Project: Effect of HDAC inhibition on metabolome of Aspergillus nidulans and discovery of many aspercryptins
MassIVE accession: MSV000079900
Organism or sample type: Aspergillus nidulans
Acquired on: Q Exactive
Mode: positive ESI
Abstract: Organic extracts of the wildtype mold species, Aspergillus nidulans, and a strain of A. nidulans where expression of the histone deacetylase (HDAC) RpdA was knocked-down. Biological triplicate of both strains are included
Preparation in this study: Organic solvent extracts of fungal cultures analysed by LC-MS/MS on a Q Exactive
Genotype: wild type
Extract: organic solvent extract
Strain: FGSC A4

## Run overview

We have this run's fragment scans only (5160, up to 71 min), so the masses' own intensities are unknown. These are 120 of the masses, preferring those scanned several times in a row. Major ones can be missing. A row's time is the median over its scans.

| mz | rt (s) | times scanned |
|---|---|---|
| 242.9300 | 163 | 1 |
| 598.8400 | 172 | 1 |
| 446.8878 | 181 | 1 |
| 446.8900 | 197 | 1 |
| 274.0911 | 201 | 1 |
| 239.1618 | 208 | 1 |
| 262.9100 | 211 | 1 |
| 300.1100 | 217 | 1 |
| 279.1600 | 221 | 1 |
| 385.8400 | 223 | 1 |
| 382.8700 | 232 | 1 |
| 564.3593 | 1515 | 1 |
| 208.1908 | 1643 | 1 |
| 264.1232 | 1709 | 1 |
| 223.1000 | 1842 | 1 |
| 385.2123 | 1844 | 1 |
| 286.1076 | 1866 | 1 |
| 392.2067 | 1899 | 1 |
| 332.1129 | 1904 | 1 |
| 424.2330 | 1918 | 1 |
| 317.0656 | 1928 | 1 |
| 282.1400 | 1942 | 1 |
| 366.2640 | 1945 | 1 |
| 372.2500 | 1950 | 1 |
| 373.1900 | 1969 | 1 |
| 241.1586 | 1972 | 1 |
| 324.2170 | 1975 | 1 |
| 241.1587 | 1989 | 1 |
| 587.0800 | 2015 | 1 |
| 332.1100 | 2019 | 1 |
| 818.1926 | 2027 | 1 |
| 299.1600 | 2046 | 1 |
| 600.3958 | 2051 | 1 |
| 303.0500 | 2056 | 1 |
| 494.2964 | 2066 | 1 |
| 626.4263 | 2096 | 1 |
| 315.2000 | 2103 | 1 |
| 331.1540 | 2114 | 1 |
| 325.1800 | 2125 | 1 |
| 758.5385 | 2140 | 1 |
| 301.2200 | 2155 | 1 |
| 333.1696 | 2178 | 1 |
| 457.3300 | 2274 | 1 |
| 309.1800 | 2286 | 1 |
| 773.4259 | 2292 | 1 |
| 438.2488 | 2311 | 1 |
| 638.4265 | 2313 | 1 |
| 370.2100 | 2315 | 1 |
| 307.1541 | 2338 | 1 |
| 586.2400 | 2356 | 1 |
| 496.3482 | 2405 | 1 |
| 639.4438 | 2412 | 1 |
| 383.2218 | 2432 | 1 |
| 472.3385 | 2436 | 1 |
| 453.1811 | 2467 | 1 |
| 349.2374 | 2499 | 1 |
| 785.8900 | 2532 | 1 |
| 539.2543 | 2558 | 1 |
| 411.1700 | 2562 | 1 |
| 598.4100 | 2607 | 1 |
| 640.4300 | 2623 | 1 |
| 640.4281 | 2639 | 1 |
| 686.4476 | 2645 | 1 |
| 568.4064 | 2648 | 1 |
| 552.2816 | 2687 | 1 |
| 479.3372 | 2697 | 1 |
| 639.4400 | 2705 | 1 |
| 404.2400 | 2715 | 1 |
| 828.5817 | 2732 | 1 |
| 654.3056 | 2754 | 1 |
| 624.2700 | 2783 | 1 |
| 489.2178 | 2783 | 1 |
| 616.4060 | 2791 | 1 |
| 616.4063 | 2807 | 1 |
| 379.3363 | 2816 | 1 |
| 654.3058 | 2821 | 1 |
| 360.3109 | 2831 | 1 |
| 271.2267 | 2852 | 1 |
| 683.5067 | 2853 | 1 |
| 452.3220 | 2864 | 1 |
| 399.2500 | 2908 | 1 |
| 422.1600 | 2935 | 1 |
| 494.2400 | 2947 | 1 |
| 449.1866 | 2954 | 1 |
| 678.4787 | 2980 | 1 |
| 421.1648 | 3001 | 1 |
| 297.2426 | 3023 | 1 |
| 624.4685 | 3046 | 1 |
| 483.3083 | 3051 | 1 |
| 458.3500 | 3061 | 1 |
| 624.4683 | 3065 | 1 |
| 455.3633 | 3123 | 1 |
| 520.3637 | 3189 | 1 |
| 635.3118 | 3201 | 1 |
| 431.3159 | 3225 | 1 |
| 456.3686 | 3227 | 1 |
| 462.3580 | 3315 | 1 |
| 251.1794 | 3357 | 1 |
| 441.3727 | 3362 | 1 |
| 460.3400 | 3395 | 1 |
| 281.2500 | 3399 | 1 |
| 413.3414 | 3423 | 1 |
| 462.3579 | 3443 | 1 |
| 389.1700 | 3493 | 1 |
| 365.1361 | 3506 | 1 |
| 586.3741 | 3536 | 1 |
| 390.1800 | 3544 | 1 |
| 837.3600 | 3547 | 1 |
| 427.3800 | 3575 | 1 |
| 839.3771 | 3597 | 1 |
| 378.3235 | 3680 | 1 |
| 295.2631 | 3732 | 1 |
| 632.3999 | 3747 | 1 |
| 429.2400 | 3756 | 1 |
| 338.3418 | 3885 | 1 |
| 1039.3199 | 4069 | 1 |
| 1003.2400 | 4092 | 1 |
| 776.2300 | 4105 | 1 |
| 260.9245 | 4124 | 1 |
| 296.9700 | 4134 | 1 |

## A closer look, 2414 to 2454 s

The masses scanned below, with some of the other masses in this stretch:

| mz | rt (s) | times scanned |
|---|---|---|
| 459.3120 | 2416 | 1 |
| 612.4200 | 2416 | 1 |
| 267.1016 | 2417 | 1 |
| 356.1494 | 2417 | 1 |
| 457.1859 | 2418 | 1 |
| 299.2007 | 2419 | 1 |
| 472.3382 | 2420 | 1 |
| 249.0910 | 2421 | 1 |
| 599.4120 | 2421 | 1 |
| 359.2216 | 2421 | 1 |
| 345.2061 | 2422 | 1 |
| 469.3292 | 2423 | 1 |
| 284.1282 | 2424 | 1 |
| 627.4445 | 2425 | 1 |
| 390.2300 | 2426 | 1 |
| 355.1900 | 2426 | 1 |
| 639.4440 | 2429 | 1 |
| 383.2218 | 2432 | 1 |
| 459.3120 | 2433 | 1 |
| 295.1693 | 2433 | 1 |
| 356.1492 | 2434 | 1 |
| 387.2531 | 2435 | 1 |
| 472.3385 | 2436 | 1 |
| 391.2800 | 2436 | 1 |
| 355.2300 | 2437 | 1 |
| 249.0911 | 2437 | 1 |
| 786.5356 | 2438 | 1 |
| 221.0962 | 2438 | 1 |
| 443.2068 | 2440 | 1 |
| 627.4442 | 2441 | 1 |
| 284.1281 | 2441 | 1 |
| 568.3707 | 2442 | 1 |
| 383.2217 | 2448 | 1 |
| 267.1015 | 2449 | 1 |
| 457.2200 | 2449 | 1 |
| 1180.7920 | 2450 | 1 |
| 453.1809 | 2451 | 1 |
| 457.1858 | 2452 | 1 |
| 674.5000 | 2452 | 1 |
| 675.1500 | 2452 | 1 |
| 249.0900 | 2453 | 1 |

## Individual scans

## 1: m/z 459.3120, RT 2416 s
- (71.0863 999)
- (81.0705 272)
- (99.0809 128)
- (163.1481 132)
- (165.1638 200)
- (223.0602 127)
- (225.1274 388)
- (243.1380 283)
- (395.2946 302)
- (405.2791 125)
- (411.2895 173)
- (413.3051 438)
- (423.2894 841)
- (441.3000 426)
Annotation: Tentative composition C28H43O5+. (p = 0.65).
Peak assignments:
m/z 71.0863 C5H11+
m/z 81.0705 C6H9+
m/z 99.0809 C6H11O+
m/z 163.1481 C12H19+
m/z 165.1638 C12H21+
m/z 223.0602 C11H11O5+
m/z 225.1274 C16H17O+
m/z 243.1380 C16H19O2+
m/z 395.2946 C27H39O2+ (CH2O2 + H2O lost)
m/z 405.2791 C28H37O2+ (3 H2O lost)
m/z 411.2895 C27H39O3+ (CH4O2 lost)
m/z 413.3051 C27H41O3+ (CH2O2 lost)
m/z 423.2894 C28H39O3+ (2 H2O lost)
m/z 441.3000 C28H41O4+ (H2O lost)
Ranked candidates for C28H42O5 [M+H]+:
Strophasterol C, CC(C)C(C)C(=O)C1CCC(C2(C)CCC3=C(C2=O)C(O)C2OC24CC(O)CCC34C)C1C 0.10
something else 0.90

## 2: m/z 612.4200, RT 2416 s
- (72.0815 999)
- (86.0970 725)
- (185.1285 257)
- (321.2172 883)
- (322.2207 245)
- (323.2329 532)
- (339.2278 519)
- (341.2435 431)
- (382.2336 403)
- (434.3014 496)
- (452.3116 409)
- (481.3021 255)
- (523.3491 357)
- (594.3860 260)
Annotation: Fragments with one fitting formula: 86.0970 C5H12N+, 72.0815 C4H10N+. Often a marker: 86.0970 (leucine or isoleucine immonium); isomers are possible.

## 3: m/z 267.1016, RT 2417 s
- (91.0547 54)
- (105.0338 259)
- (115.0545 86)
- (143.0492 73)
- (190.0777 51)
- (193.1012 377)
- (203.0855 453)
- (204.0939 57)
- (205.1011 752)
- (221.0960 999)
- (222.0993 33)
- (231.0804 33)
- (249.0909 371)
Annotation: Composition C17H15O3+; not identified further. (p = 1.00). Class: Dihydrofurans.
Peak assignments:
m/z 91.0547 C7H7+
m/z 105.0338 C7H5O+
m/z 115.0545 C9H7+
m/z 143.0492 C10H7O+
m/z 193.1012 C15H13+ (C2H2O3 lost)
m/z 203.0855 C16H11+ (CH2O2 + H2O lost)
m/z 205.1011 C16H13+ (CH2O3 lost)
m/z 221.0960 C16H13O+ (CH2O2 lost)
m/z 249.0909 C17H13O2+ (H2O lost)

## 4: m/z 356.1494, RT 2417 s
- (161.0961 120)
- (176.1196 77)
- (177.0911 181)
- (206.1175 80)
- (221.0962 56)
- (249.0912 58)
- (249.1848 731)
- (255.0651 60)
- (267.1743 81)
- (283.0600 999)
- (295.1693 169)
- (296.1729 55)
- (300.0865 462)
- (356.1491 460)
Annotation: C20H22NO5+; most likely C20H21NO5 as [M+H]+. No structure assigned. (p = 0.82).
Peak assignments:
m/z 161.0961 C11H13O+
m/z 177.0911 C11H13O2+
m/z 206.1175 C12H16NO2+
m/z 221.0962 C16H13O+
m/z 249.0912 C17H13O2+
m/z 255.0651 C15H11O4+
m/z 283.0600 C16H11O5+ (C4H11N lost)
m/z 300.0865 C16H14NO5+ (C4H8 lost)
m/z 356.1491 C20H22NO5+ precursor

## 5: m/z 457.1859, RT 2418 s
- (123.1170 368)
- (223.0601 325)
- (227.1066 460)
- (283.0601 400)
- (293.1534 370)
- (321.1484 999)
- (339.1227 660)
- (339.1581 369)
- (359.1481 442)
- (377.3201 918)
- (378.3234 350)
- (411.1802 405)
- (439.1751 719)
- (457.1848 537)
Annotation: Composition C25H29O8+; not identified further. (p = 1.00).
Peak assignments:
m/z 123.1170 C9H15+
m/z 223.0601 C11H11O5+
m/z 227.1066 C15H15O2+
m/z 283.0601 C16H11O5+
m/z 293.1534 C20H21O2+
m/z 321.1484 C21H21O3+
m/z 339.1227 C20H19O5+
m/z 411.1802 C24H27O6+ (CH2O2 lost)
m/z 439.1751 C25H27O7+ (H2O lost)
m/z 457.1848 C25H29O8+ precursor
Ranked candidates for C25H28O8 [M+H]+:
Dehydroaustinol, C=C1C2(C=CC(=O)OC2(C)C)CCC2(C)C13OC14C(=O)OC(C)(C(=C)C12C(=O)OC4C)C3O 0.06
Brasilianoid I, C=C1C2(C)OC(=O)C3(O)C(C)OC(=O)C13C1(C)CCC3(C=CC(=O)OC3(C)C)C(C)=C1C2=O 0.06
something else 0.88

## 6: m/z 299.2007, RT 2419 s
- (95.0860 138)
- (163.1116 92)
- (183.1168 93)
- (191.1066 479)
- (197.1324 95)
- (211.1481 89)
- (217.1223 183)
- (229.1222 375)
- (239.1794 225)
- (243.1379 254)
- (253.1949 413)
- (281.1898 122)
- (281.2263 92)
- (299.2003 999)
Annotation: Composition C20H27O2+; not identified further. (p = 1.00).
Peak assignments:
m/z 95.0860 C7H11+
m/z 163.1116 C11H15O+
m/z 183.1168 C14H15+
m/z 191.1066 C12H15O2+
m/z 197.1324 C15H17+
m/z 211.1481 C16H19+ (C4H8O2 lost)
m/z 217.1223 C14H17O2+ (C6H10 lost)
m/z 229.1222 C15H17O2+ (C5H10 lost)
m/z 239.1794 C18H23+ (C2H4O2 lost)
m/z 243.1379 C16H19O2+ (C4H8 lost)
m/z 253.1949 C19H25+ (CH2O2 lost)
m/z 281.1898 C20H25O+ (H2O lost)
m/z 299.2003 C20H27O2+ precursor

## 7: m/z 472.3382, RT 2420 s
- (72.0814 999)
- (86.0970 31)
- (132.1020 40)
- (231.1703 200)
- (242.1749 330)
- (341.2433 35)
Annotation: C24H46N3O6+; most likely C24H45N3O6 as [M+H]+. No structure assigned. (p = 0.82).
Peak assignments:
m/z 72.0814 C4H10N+
m/z 231.1703 C11H23N2O3+
m/z 242.1749 C13H24NO3+

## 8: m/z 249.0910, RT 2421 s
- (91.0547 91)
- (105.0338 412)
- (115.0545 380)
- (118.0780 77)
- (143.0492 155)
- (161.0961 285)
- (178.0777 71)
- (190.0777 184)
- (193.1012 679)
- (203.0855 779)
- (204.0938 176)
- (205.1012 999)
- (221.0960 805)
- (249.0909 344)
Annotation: Composition C17H13O2+; not identified further. (p = 0.99).
Peak assignments:
m/z 91.0547 C7H7+
m/z 105.0338 C7H5O+
m/z 115.0545 C9H7+
m/z 143.0492 C10H7O+
m/z 190.0777 C15H10+•
m/z 193.1012 C15H13+ (C2O2 lost)
m/z 203.0855 C16H11+ (CH2O2 lost)
m/z 204.0938 C16H12+•
m/z 205.1012 C16H13+ (CO2 lost)
m/z 221.0960 C16H13O+ (CO lost)
m/z 249.0909 C17H13O2+ precursor

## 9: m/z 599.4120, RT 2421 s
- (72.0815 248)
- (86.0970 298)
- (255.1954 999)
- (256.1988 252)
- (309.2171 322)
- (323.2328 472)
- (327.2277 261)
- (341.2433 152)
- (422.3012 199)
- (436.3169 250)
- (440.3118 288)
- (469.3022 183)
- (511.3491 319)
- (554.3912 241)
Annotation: C29H55N6O7+; most likely C29H51N5O7 as [M+NH4]+. No structure assigned. (p = 0.98). Class: Peptidomimetics.
Peak assignments:
m/z 72.0815 C4H10N+
m/z 86.0970 C5H12N+
m/z 255.1954 C15H27O3+
m/z 469.3022 C23H41N4O6+
m/z 511.3491 C26H47N4O6+ (C3H8N2O lost)
m/z 554.3912 C28H52N5O6+ (CH3NO lost)

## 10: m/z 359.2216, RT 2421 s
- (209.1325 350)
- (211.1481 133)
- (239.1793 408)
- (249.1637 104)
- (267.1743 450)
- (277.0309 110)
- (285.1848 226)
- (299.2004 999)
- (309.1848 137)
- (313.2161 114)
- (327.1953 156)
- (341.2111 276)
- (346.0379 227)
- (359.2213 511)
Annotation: Composition C22H31O4+; not identified further. (p = 1.00).
Peak assignments:
m/z 209.1325 C16H17+
m/z 211.1481 C16H19+
m/z 239.1793 C18H23+
m/z 249.1637 C19H21+
m/z 267.1743 C19H23O+ (C3H8O3 lost)
m/z 285.1848 C19H25O2+ (C3H6O2 lost)
m/z 299.2004 C20H27O2+ (C2H4O2 lost)
m/z 309.1848 C21H25O2+
m/z 313.2161 C21H29O2+ (CH2O2 lost)
m/z 327.1953 C21H27O3+ (CH4O lost)
m/z 341.2111 C22H29O3+ (H2O lost)
m/z 359.2213 C22H31O4+ precursor

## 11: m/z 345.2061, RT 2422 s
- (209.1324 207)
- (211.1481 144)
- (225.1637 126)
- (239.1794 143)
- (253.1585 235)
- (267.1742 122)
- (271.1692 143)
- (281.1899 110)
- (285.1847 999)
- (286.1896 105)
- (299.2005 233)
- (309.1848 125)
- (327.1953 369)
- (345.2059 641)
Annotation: C21H29O4+; most likely C21H28O4 as [M+H]+. No structure assigned. (p = 0.81).
Peak assignments:
m/z 209.1324 C16H17+
m/z 211.1481 C16H19+
m/z 225.1637 C17H21+
m/z 239.1794 C18H23+
m/z 253.1585 C18H21O+ (C3H8O3 lost)
m/z 267.1742 C19H23O+ (C2H6O3 lost)
m/z 271.1692 C18H23O2+ (C3H6O2 lost)
m/z 281.1899 C20H25O+ (CH2O2 + H2O lost)
m/z 285.1847 C19H25O2+ (C2H4O2 lost)
m/z 299.2005 C20H27O2+ (CH2O2 lost)
m/z 309.1848 C21H25O2+ (2 H2O lost)
m/z 327.1953 C21H27O3+ (H2O lost)
m/z 345.2059 C21H29O4+ precursor

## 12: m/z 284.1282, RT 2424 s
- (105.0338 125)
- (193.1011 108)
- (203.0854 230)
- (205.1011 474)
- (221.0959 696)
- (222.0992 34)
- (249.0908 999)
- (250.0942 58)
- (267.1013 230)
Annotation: Composition C17H18NO3+; not identified further. (p = 1.00).
Peak assignments:
m/z 105.0338 C7H5O+
m/z 193.1011 C15H13+ (C2H5NO3 lost)
m/z 203.0854 C16H11+
m/z 205.1011 C16H13+ (CH5NO3 lost)
m/z 221.0959 C16H13O+ (CH5NO2 lost)
m/z 249.0908 C17H13O2+ (H2O + NH3 lost)
m/z 267.1013 C17H15O3+ (NH3 lost)

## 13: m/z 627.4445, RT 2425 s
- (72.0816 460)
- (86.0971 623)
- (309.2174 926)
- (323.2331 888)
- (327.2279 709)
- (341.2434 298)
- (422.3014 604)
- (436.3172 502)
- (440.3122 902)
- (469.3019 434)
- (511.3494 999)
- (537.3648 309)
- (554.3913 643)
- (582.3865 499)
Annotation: [M+NH4]+ of C31H55N5O7; a weak lead is CCCCCCCC1CC(=O)NCC(=O)NC(C(C)C)C(=O)NC(CC(C)C)C(=O)NC(C)C(=O)NC(C(C)C)C(=O)O1 or something close to it. (p = 0.51). Class: Peptidomimetics.
Peak assignments:
m/z 72.0816 C4H10N+
m/z 86.0971 C5H12N+
m/z 309.2174 C17H29N2O3+
m/z 323.2331 C18H31N2O3+
m/z 327.2279 C17H31N2O4+
m/z 440.3122 C23H42N3O5+
m/z 469.3019 C23H41N4O6+
m/z 511.3494 C26H47N4O6+
m/z 537.3648 C28H49N4O6+ (C3H10N2O lost)
m/z 554.3913 C28H52N5O6+ (C3H7NO lost)
m/z 582.3865 C29H52N5O7+ (C2H7N lost)

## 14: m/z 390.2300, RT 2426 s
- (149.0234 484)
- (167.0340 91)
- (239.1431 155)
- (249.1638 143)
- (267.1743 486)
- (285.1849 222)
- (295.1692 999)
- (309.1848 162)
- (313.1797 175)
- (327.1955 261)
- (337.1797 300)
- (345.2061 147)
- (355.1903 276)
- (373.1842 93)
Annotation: C22H32NO5+; most likely C22H28O5 as [M+NH4]+. No structure assigned. (p = 0.87).
Peak assignments:
m/z 149.0234 C8H5O3+
m/z 167.0340 C8H7O4+
m/z 239.1431 C17H19O+
m/z 249.1638 C19H21+
m/z 267.1743 C19H23O+
m/z 285.1849 C19H25O2+
m/z 295.1692 C20H23O2+
m/z 309.1848 C21H25O2+
m/z 313.1797 C20H25O3+ (C2H7NO2 lost)
m/z 327.1955 C21H27O3+ (CH5NO2 lost)
m/z 337.1797 C22H25O3+ (2 H2O + NH3 lost)
m/z 345.2061 C21H29O4+ (CH3NO lost)
m/z 355.1903 C22H27O4+ (H2O + NH3 lost)

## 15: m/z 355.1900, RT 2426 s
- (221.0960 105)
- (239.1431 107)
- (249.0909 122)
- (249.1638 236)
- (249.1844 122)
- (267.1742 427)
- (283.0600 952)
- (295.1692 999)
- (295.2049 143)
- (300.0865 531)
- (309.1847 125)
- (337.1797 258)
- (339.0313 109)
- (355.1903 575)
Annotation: Tentative composition C22H27O4+. (p = 0.65).
Peak assignments:
m/z 221.0960 C16H13O+
m/z 239.1431 C17H19O+
m/z 249.1638 C19H21+
m/z 267.1742 C19H23O+ (C3H4O3 lost)
m/z 295.1692 C20H23O2+ (C2H4O2 lost)
m/z 309.1847 C21H25O2+ (CH2O2 lost)
m/z 337.1797 C22H25O3+ (H2O lost)
m/z 355.1903 C22H27O4+ precursor

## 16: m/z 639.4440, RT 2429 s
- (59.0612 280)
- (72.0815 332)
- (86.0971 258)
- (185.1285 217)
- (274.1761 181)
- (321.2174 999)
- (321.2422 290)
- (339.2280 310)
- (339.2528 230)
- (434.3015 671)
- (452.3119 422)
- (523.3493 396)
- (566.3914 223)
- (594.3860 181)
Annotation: Mass differences fit C2H7N to 594.3860. Fragments with one fitting formula: 86.0971 C5H12N+, 72.0815 C4H10N+, 59.0612 C2H7N2+. Often a marker: 86.0971 (leucine or isoleucine immonium); isomers are possible. Ranked ion formulas (unconfirmed): C32H59N6O7+, score 0.09.

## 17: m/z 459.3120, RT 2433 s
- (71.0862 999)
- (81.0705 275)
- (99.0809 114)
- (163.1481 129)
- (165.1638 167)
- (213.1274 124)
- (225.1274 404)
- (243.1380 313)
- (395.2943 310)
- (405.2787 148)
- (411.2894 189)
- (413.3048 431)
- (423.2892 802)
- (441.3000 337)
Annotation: Tentative composition C28H43O5+. (p = 0.65).
Peak assignments:
m/z 71.0862 C5H11+
m/z 81.0705 C6H9+
m/z 99.0809 C6H11O+
m/z 163.1481 C12H19+
m/z 165.1638 C12H21+
m/z 213.1274 C15H17O+
m/z 225.1274 C16H17O+
m/z 243.1380 C16H19O2+
m/z 395.2943 C27H39O2+ (CH2O2 + H2O lost)
m/z 405.2787 C28H37O2+ (3 H2O lost)
m/z 411.2894 C27H39O3+ (CH4O2 lost)
m/z 413.3048 C27H41O3+ (CH2O2 lost)
m/z 423.2892 C28H39O3+ (2 H2O lost)
m/z 441.3000 C28H41O4+ (H2O lost)

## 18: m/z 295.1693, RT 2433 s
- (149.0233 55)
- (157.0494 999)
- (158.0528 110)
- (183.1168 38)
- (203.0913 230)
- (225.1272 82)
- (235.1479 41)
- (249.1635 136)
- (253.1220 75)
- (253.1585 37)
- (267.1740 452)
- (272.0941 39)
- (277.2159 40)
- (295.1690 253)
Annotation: Composition C20H23O2+; not identified further. Some main peaks are unassigned, so the spectrum may be mixed.

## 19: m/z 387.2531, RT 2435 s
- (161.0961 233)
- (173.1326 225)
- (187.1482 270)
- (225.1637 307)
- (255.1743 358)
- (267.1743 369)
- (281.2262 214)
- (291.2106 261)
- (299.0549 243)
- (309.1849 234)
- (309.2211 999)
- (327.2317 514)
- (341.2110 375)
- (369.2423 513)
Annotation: Composition C24H35O4+; not identified further. (p = 1.00).
Peak assignments:
m/z 161.0961 C11H13O+
m/z 173.1326 C13H17+
m/z 187.1482 C14H19+
m/z 225.1637 C17H21+
m/z 255.1743 C18H23O+
m/z 267.1743 C19H23O+
m/z 281.2262 C21H29+
m/z 291.2106 C22H27+
m/z 309.1849 C21H25O2+
m/z 309.2211 C22H29O+ (C2H6O3 lost)
m/z 327.2317 C22H31O2+ (C2H4O2 lost)
m/z 341.2110 C22H29O3+ (C2H6O lost)
m/z 369.2423 C24H33O3+ (H2O lost)

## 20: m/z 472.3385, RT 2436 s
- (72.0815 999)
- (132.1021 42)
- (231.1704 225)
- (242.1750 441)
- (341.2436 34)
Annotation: C24H46N3O6+; most likely C24H45N3O6 as [M+H]+. No structure assigned. (p = 0.82).
Peak assignments:
m/z 72.0815 C4H10N+
m/z 132.1021 C6H14NO2+
m/z 231.1704 C11H23N2O3+
m/z 242.1750 C13H24NO3+

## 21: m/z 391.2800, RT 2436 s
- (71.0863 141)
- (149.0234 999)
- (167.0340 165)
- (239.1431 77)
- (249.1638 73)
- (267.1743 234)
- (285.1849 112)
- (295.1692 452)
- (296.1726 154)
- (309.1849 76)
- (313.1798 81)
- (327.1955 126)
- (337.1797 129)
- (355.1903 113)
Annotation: Fragments with one fitting formula: 71.0863 C5H11+.

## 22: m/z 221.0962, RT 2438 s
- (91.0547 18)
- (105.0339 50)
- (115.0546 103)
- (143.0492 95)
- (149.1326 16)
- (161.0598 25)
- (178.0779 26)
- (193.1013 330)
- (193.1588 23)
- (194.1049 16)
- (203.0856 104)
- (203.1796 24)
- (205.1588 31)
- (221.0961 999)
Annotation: Composition C16H13O+; not identified further. (p = 1.00).
Peak assignments:
m/z 91.0547 C7H7+
m/z 105.0339 C7H5O+
m/z 115.0546 C9H7+
m/z 143.0492 C10H7O+ (C6H6 lost)
m/z 193.1013 C15H13+ (CO lost)
m/z 203.0856 C16H11+ (H2O lost)
m/z 221.0961 C16H13O+ precursor

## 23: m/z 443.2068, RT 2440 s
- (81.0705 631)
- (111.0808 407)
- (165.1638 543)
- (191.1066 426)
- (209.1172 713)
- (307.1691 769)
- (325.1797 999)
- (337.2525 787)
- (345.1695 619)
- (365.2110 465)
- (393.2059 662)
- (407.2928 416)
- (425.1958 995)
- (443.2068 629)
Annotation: C25H31O7+; most likely C25H30O7 as [M+H]+. No structure assigned. (p = 0.74).
Peak assignments:
m/z 81.0705 C6H9+
m/z 111.0808 C7H11O+
m/z 165.1638 C12H21+
m/z 191.1066 C12H15O2+
m/z 209.1172 C12H17O3+
m/z 307.1691 C21H23O2+
m/z 325.1797 C21H25O3+
m/z 345.1695 C20H25O5+ (C5H6O2 lost)
m/z 365.2110 C24H29O3+ (CH2O4 lost)
m/z 425.1958 C25H29O6+ (H2O lost)
m/z 443.2068 C25H31O7+ precursor

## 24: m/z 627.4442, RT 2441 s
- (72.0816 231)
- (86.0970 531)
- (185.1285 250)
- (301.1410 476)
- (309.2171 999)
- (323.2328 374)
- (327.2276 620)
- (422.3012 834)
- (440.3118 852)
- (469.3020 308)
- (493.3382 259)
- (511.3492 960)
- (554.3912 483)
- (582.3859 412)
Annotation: [M+NH4]+ of C31H55N5O7; a weak lead is CCCCCCCC1CC(=O)NCC(=O)NC(C(C)C)C(=O)NC(CC(C)C)C(=O)NC(C)C(=O)NC(C(C)C)C(=O)O1 or something close to it. (p = 0.51). Class: Peptidomimetics.
Peak assignments:
m/z 72.0816 C4H10N+
m/z 86.0970 C5H12N+
m/z 185.1285 C9H17N2O2+
m/z 469.3020 C23H41N4O6+
m/z 493.3382 C26H45N4O5+
m/z 511.3492 C26H47N4O6+
m/z 554.3912 C28H52N5O6+ (C3H7NO lost)
m/z 582.3859 C29H52N5O7+ (C2H7N lost)

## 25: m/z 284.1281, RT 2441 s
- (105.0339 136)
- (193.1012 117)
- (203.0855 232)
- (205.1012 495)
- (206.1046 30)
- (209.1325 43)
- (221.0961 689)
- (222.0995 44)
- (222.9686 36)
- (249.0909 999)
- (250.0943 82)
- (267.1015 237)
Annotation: Composition C17H18NO3+; not identified further. (p = 1.00).
Peak assignments:
m/z 105.0339 C7H5O+
m/z 193.1012 C15H13+ (C2H5NO3 lost)
m/z 203.0855 C16H11+
m/z 205.1012 C16H13+ (CH5NO3 lost)
m/z 209.1325 C16H17+ (CHNO3 lost)
m/z 221.0961 C16H13O+ (CH5NO2 lost)
m/z 249.0909 C17H13O2+ (H2O + NH3 lost)
m/z 267.1015 C17H15O3+ (NH3 lost)

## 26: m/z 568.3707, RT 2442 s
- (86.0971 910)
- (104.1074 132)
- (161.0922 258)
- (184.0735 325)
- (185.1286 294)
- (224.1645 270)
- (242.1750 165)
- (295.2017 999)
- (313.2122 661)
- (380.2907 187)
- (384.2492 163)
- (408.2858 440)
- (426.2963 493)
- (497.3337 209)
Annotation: Fragments with one fitting formula: 161.0922 C6H13N2O3+, 104.1074 C5H14NO+, 86.0971 C5H12N+. Ranked ion formulas (unconfirmed): C28H50N5O7+, score 0.42.

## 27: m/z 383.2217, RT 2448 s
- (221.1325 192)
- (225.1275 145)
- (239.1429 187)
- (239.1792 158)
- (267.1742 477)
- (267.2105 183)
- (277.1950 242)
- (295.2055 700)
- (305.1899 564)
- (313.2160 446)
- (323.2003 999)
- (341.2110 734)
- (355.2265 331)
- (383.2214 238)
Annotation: Composition C24H31O4+; not identified further. (p = 1.00).
Peak assignments:
m/z 221.1325 C17H17+
m/z 225.1275 C16H17O+
m/z 239.1429 C17H19O+
m/z 239.1792 C18H23+
m/z 267.1742 C19H23O+
m/z 267.2105 C20H27+
m/z 277.1950 C21H25+
m/z 295.2055 C21H27O+ (C3H4O3 lost)
m/z 305.1899 C22H25O+ (C2H6O3 lost)
m/z 313.2160 C21H29O2+ (C3H2O2 lost)
m/z 323.2003 C22H27O2+ (C2H4O2 lost)
m/z 341.2110 C22H29O3+ (C2H2O lost)
m/z 355.2265 C23H31O3+ (CO lost)
m/z 383.2214 C24H31O4+ precursor

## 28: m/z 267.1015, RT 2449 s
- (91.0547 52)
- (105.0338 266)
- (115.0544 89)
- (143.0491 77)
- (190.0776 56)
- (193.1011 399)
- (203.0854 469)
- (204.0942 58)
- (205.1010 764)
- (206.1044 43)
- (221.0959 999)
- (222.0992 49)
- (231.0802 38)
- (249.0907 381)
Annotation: Composition C17H15O3+; not identified further. (p = 1.00). Class: Dihydrofurans.
Peak assignments:
m/z 91.0547 C7H7+
m/z 105.0338 C7H5O+
m/z 115.0544 C9H7+
m/z 143.0491 C10H7O+
m/z 193.1011 C15H13+ (C2H2O3 lost)
m/z 203.0854 C16H11+ (CH2O2 + H2O lost)
m/z 205.1010 C16H13+ (CH2O3 lost)
m/z 221.0959 C16H13O+ (CH2O2 lost)
m/z 249.0907 C17H13O2+ (H2O lost)

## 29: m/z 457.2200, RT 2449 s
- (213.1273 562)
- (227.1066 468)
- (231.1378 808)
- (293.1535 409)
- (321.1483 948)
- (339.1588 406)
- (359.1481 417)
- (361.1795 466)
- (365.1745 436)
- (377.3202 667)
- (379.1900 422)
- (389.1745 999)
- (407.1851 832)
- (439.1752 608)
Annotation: Probably not a sample metabolite as such: calcium adduct ion, CaC17H39NO10+. (p = 0.55)

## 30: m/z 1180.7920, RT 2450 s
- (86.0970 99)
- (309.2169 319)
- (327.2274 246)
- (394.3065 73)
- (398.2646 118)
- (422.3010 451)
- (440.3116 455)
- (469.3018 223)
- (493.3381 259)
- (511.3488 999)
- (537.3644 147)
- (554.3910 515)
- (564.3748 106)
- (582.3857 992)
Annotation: C58H106N11O14+; most likely C29H51N5O7 as [2M+NH4]+. No structure assigned. This ion alone may not settle the call. (p = 0.81).
Peak assignments:
m/z 86.0970 C5H12N+

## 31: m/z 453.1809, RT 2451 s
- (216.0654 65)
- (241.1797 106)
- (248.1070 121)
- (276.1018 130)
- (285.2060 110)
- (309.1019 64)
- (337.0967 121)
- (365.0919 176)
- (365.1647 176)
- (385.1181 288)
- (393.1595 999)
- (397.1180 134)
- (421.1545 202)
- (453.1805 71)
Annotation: C28H25N2O4+; most likely C28H24N2O4 as [M+H]+. No structure assigned. (p = 0.85).
Peak assignments:
m/z 216.0654 C12H10NO3+
m/z 248.1070 C17H14NO+
m/z 276.1018 C18H14NO2+
m/z 309.1019 C21H13N2O+
m/z 337.0967 C22H13N2O2+
m/z 365.0919 C23H13N2O3+ (C5H12O lost)
m/z 365.1647 C25H21N2O+ (C3H4O3 lost)
m/z 385.1181 C23H17N2O4+ (C5H8 lost)
m/z 393.1595 C26H21N2O2+ (C2H4O2 lost)
m/z 397.1180 C24H17N2O4+ (C4H8 lost)
m/z 421.1545 C27H21N2O3+ (CH4O lost)
m/z 453.1805 C28H25N2O4+ precursor

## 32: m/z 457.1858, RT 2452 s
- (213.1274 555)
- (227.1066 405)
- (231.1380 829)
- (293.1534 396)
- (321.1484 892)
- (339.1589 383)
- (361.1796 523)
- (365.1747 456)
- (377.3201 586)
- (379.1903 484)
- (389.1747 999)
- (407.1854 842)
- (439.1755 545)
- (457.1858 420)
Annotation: Composition C25H29O8+; not identified further. (p = 0.98).
Peak assignments:
m/z 213.1274 C15H17O+
m/z 227.1066 C15H15O2+
m/z 231.1380 C15H19O2+
m/z 293.1534 C20H21O2+
m/z 321.1484 C21H21O3+
m/z 339.1589 C21H23O4+
m/z 361.1796 C24H25O3+ (CH4O5 lost)
m/z 365.1747 C23H25O4+ (C2H4O4 lost)
m/z 379.1903 C24H27O4+ (CH2O4 lost)
m/z 439.1755 C25H27O7+ (H2O lost)
m/z 457.1858 C25H29O8+ precursor

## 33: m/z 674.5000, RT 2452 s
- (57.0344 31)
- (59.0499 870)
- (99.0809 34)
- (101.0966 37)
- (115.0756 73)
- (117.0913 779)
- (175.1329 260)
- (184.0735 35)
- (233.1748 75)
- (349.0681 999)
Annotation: Fragments with one fitting formula: 117.0913 C6H13O2+, 115.0756 C6H11O2+, 59.0499 C3H7O+.

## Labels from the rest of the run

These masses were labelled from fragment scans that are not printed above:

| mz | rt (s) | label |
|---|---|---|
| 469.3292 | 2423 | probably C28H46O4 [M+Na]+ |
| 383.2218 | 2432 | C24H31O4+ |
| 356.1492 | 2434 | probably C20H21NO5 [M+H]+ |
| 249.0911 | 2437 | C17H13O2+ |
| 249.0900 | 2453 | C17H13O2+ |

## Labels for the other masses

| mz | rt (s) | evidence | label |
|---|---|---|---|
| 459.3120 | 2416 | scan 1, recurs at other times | tentatively C28H43O5+ (perhaps background, or a peak's tail) |
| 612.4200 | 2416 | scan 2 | unknown |
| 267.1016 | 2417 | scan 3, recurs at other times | C17H15O3+ (perhaps background, or a peak's tail) |
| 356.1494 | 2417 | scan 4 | probably C20H21NO5 [M+H]+ |
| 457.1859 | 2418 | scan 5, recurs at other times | C25H29O8+ (perhaps background, or a peak's tail) |
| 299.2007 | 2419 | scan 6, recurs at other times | C20H27O2+ (perhaps background, or a peak's tail) |
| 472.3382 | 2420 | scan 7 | probably C24H45N3O6 [M+H]+ |
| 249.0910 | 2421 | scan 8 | C17H13O2+ |
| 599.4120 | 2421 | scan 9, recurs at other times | probably C29H51N5O7 [M+NH4]+ (perhaps background, or a peak's tail) |
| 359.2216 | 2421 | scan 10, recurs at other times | C22H31O4+ (perhaps background, or a peak's tail) |
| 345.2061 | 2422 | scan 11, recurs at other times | probably C21H28O4 [M+H]+ (perhaps background, or a peak's tail) |
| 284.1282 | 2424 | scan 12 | C17H18NO3+ |
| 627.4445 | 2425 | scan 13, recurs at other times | tentatively CCCCCCCC1CC(=O)NCC(=O)NC(C(C)C)C(=O)NC(CC(C)C)C(=O)NC(C)C(=O)NC(C(C)C)C(=O)O1 or an isomer, C31H55N5O7 [M+NH4]+ (perhaps background, or a peak's tail) |
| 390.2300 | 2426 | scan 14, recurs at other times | probably C22H28O5 [M+NH4]+ (perhaps background, or a peak's tail) |
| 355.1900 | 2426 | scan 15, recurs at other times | tentatively C22H27O4+ (perhaps background, or a peak's tail) |
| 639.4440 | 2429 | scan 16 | unknown |
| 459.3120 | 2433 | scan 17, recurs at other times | tentatively C28H43O5+ (perhaps background, or a peak's tail) |
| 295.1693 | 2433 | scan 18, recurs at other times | probably C20H23O2+ (the spectrum may be mixed) (perhaps background, or a peak's tail) |
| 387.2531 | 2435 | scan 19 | C24H35O4+ |
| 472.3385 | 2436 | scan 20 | probably C24H45N3O6 [M+H]+ |
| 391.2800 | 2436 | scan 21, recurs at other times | unknown (perhaps background, or a peak's tail) |
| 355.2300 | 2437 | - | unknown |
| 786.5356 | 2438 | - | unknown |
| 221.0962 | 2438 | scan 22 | C16H13O+ |
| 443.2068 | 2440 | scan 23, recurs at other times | probably C25H30O7 [M+H]+ (perhaps background, or a peak's tail) |
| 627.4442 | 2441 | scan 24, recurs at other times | tentatively CCCCCCCC1CC(=O)NCC(=O)NC(C(C)C)C(=O)NC(CC(C)C)C(=O)NC(C)C(=O)NC(C(C)C)C(=O)O1 or an isomer, C31H55N5O7 [M+NH4]+ (perhaps background, or a peak's tail) |
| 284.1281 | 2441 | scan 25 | C17H18NO3+ |
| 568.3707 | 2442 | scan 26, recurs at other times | unknown (perhaps background, or a peak's tail) |
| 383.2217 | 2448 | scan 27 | C24H31O4+ |
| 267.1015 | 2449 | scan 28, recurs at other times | C17H15O3+ (perhaps background, or a peak's tail) |
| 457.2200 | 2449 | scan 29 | probably a calcium adduct ion |
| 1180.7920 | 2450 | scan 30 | probably C29H51N5O7 [2M+NH4]+ |
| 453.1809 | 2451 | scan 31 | probably C28H24N2O4 [M+H]+ |
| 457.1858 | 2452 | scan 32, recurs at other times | C25H29O8+ (perhaps background, or a peak's tail) |
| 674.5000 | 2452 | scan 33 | unknown |
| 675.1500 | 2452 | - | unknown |